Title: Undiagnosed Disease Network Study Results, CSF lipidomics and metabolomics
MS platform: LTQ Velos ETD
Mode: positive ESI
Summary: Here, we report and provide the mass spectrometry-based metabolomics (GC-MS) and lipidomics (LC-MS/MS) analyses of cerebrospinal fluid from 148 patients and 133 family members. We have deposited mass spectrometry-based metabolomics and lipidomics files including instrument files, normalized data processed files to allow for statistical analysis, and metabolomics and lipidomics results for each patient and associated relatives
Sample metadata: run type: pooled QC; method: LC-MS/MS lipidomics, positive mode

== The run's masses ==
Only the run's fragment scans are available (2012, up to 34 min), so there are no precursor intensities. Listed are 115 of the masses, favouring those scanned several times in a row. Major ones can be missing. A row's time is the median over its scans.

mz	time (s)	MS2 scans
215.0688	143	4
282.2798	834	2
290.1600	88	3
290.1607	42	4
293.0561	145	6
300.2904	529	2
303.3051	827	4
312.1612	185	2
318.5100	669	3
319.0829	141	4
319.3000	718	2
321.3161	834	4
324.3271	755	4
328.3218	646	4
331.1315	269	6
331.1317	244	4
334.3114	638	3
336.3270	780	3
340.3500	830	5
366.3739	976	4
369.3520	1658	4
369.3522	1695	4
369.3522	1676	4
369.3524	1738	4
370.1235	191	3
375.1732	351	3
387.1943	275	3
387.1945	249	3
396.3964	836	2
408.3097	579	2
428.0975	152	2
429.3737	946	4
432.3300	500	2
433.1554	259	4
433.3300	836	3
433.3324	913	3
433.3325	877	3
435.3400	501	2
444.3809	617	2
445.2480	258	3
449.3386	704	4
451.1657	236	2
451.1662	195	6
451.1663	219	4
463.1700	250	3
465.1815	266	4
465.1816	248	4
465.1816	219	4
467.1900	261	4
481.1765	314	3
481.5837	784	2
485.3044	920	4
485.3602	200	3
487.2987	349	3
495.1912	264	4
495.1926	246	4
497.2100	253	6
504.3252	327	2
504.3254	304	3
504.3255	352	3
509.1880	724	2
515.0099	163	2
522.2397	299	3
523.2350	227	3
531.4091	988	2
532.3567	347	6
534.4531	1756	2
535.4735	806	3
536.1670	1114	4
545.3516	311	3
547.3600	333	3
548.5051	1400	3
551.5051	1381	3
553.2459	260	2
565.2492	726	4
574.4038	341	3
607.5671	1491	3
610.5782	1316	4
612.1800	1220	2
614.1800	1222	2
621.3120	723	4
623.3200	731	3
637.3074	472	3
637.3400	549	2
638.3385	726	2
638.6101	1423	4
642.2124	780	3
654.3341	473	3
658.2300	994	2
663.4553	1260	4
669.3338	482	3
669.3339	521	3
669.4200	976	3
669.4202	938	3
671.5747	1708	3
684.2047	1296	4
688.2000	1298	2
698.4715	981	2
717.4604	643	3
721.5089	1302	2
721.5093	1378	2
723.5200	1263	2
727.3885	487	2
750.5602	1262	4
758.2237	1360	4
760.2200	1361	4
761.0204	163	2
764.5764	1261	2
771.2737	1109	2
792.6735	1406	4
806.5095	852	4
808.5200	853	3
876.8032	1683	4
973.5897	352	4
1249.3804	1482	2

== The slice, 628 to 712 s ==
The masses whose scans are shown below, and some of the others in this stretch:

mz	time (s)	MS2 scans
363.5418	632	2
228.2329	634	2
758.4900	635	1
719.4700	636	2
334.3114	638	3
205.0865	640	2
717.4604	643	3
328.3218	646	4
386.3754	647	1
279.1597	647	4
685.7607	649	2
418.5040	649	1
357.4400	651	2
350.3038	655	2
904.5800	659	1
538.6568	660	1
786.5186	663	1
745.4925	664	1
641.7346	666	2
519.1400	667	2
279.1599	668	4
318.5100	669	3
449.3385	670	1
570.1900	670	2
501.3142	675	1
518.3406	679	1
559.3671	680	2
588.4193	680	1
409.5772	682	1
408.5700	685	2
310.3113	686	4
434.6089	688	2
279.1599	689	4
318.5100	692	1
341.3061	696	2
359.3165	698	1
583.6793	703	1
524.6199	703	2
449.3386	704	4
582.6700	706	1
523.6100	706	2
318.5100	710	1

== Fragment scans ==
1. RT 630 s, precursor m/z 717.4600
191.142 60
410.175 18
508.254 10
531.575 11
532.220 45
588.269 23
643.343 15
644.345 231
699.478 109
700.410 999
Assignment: Best ion formula, uncertain: C42H61N4O6+. This scan alone may not settle the call. Much of the strong signal is not assigned to this ion.

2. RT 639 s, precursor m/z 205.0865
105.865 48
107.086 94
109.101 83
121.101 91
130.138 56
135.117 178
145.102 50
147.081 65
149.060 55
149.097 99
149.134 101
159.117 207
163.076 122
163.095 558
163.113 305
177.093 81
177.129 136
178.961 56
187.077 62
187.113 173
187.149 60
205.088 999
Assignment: Best ion formula, uncertain: C12H13O3+. This scan alone may not settle the call.

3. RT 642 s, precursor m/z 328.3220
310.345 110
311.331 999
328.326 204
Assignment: Best ion formula, uncertain: C20H42NO2+. Much of the strong signal is not assigned to this ion.

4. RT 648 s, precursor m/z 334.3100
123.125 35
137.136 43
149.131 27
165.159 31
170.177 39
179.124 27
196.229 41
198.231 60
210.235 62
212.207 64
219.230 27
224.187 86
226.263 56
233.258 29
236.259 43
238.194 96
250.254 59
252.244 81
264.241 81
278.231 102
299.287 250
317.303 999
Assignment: Best ion formula, uncertain: C22H40NO+. This scan alone may not settle the call. Much of the strong signal is not assigned to this ion.

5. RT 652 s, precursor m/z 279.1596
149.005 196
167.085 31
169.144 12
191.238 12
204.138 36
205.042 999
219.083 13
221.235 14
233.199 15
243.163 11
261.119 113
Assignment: The ion is C16H23O4+. This scan alone may not settle the call. Much of the strong signal is not assigned to this ion.

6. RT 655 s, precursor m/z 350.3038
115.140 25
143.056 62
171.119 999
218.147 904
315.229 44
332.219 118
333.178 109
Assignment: Best ion formula, uncertain: C20H41NNaO2+. This ion alone may not settle the call.

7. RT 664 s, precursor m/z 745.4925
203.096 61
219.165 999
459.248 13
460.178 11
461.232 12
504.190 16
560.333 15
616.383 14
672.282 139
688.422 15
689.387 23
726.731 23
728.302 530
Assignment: Best ion formula, uncertain: C44H65N4O6+. This ion alone may not settle the call. Much of the strong signal is not assigned to this ion.

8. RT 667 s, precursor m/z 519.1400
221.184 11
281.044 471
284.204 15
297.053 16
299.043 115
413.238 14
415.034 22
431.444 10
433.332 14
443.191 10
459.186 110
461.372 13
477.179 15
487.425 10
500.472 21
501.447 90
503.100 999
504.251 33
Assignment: Reads as siloxane background ion. This scan alone may not settle the call. Estimated probability 0.93.

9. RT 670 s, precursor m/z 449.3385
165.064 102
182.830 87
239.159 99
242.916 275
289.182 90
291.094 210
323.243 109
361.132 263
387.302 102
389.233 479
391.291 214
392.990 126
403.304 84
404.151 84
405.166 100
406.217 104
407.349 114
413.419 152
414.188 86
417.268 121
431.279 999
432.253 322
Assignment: Best ion formula, uncertain: C26H45N2O4+. This scan alone may not settle the call.

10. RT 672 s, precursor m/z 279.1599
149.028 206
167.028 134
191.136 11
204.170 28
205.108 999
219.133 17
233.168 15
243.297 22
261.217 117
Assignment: The ion is C16H23O4+. This scan alone may not settle the call. Much of the strong signal is not assigned to this ion.

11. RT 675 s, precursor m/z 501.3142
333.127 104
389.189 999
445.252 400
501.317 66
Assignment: C30H46O4P+; most likely C30H45O4P as [M+H]+. No structure assigned. Estimated probability 0.78.
Peaks:
m/z 333.127 C18H22O4P+
m/z 389.189 C22H30O4P+
m/z 445.252 C26H38O4P+
m/z 501.317 precursor
Candidates for C30H45O4P [M+H]+, with the chance of each:
CC1c2cc(C(C)(C)C)cc(C(C)(C)C)c2OP(=O)(O)Oc2c1cc(C(C)(C)C)cc2C(C)(C)C: 22%
Cc1c(C(C)(C)C)cc(C(C)(C)C)c2c1-c1c(C)c(C(C)(C)C)cc(C(C)(C)C)c1OP(=O)(O)O2: 6%
CC(C)(C)c1cc2c(c(C(C)(C)C)c1)OP(=O)(O)Oc1c(cc(C(C)(C)C)cc1C(C)(C)C)CC2: 4%
something else: 68%

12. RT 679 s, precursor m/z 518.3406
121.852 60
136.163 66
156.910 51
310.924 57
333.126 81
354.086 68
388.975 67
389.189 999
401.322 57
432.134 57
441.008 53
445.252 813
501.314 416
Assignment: Appears at about the same time as scan 11, and the two masses fit one molecule, C30H45O4P, as [M+H]+ there and [M+NH4]+ here. That would make the ion C30H49NO4P+.
Peaks:
m/z 333.126 C18H22O4P+
m/z 389.189 C22H30O4P+
m/z 445.252 C26H38O4P+
m/z 501.314 C30H46O4P+

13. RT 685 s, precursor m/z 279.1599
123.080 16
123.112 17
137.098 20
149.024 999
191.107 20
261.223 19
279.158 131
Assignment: Tentatively Dibutyl phthalate, CCCCOC(=O)c1ccccc1C(=O)OCCCC or a related isomer (C16H22O4, [M+H]+). Estimated probability 0.52. Likely class: Benzene and substituted derivatives.
Peaks:
m/z 149.024 C8H5O3+
m/z 279.158 precursor

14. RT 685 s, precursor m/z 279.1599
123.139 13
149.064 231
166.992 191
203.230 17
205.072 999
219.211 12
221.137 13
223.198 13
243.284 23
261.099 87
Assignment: The ion is C16H23O4+. This scan alone may not settle the call. Much of the strong signal is not assigned to this ion.

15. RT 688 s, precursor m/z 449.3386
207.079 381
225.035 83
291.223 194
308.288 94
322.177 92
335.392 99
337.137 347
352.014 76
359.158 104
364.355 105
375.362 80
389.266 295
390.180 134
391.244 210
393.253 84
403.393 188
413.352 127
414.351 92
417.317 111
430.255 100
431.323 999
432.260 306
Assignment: Best ion formula, uncertain: C26H45N2O4+. This scan alone may not settle the call.

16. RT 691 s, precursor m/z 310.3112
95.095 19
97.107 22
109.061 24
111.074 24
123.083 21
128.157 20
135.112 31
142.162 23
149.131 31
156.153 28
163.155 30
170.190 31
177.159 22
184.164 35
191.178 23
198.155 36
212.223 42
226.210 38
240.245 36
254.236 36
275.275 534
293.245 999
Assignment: Best ion formula, uncertain: C20H40NO+. Much of the strong signal is not assigned to this ion.

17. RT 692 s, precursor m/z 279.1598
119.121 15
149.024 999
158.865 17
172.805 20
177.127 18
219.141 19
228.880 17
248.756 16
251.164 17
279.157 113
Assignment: C16H23O4+; most likely C16H22O4 as [M+H]+. No structure assigned. Estimated probability 0.89. Likely class: Benzene and substituted derivatives.
Peaks:
m/z 149.024 C8H5O3+
m/z 279.157 precursor
Candidates for C16H22O4 [M+H]+, with the chance of each:
Dibutyl phthalate, CCCCOC(=O)c1ccccc1C(=O)OCCCC: 35%
Diisobutyl phthalate, CC(C)COC(=O)c1ccccc1C(=O)OCC(C)C: 7%
Octyl hydrogen phthalate, CCCCCCCCOC(=O)c1ccccc1C(=O)O: 6%
something else: 52%

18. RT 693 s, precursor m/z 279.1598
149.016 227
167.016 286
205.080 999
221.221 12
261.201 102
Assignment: The ion is C16H23O4+. This scan alone may not settle the call. Much of the strong signal is not assigned to this ion.

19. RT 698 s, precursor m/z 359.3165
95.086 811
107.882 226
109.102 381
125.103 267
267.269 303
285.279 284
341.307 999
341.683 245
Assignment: Probably MG 18:0, C21H42O4, as [M+H]+. Estimated probability 0.79.
Peaks:
m/z 95.086 C7H11+
m/z 109.102 C8H13+
m/z 267.269 C18H35O+
m/z 285.279 C18H37O2+
m/z 341.307 C21H41O3+

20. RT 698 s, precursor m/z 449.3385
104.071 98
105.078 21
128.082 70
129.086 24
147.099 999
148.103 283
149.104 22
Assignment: Best ion formula, uncertain: C26H45N2O4+. This scan alone may not settle the call. Much of the strong signal is not assigned to this ion.

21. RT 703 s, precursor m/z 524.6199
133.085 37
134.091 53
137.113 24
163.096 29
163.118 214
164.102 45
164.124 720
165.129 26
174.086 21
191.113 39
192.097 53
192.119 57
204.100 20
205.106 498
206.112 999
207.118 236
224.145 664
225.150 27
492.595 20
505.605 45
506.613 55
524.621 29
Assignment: Reads as inorganic or metal-containing ion. This scan alone may not settle the call. Estimated probability 0.78.

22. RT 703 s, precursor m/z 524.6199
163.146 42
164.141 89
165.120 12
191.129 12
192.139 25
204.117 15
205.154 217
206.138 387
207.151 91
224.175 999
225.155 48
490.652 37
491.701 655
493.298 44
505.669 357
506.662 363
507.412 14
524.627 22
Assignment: Reads as inorganic or metal-containing ion. This scan alone may not settle the call. Estimated probability 0.78.

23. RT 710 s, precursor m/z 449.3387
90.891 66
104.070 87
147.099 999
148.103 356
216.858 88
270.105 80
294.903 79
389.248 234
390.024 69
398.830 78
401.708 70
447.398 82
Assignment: The ion is C26H45N2O4+. This scan alone may not settle the call. Much of the strong signal is not assigned to this ion.

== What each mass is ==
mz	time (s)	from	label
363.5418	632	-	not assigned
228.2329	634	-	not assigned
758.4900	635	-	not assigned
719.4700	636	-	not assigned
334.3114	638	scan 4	tentatively C22H40NO+ (the spectrum may be mixed)
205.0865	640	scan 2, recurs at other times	tentatively C12H13O3+ (perhaps background, or a peak's tail)
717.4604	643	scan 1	tentatively C42H61N4O6+ (the spectrum may be mixed)
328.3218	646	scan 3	tentatively C20H42NO2+ (the spectrum may be mixed)
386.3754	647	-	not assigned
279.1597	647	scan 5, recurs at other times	probably C16H23O4+ (the spectrum may be mixed) (perhaps background, or a peak's tail)
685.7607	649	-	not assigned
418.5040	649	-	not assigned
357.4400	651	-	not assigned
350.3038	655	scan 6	tentatively C20H41NNaO2+
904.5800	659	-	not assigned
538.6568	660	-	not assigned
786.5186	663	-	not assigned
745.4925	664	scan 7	tentatively C44H65N4O6+ (the spectrum may be mixed)
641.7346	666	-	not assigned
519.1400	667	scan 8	probably a siloxane background ion
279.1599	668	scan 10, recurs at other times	probably C16H23O4+ (the spectrum may be mixed) (perhaps background, or a peak's tail)
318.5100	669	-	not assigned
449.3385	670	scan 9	tentatively C26H45N2O4+
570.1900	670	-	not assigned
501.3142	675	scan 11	probably C30H45O4P [M+H]+
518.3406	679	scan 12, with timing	probably [M+NH4]+ of the molecule that gives 501.3142 (C30H45O4P)
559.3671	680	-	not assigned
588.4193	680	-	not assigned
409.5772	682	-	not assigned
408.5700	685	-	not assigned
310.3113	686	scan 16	tentatively C20H40NO+ (the spectrum may be mixed)
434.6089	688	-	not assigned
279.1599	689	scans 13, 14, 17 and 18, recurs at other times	tentatively Dibutyl phthalate or an isomer, C16H22O4 [M+H]+, usually a lab contaminant (perhaps background, or a peak's tail)
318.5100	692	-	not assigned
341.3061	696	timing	probably [M+H-H2O]+ of the molecule that gives 359.3165 (likely MG 18:0)
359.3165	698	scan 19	likely MG 18:0, C21H42O4 [M+H]+
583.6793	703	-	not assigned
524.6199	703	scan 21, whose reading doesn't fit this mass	not assigned
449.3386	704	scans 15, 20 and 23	tentatively C26H45N2O4+
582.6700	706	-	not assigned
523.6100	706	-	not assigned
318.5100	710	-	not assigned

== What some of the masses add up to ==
- At 675 s, 2 masses probably come from one molecule, C30H45O4P: 501.3142 [M+H]+ and 518.3406 [M+NH4]+.
- At 698 s, 2 masses probably come from one molecule, likely MG 18:0 (C21H42O4): 359.3165 [M+H]+ and 341.3061 [M+H-H2O]+.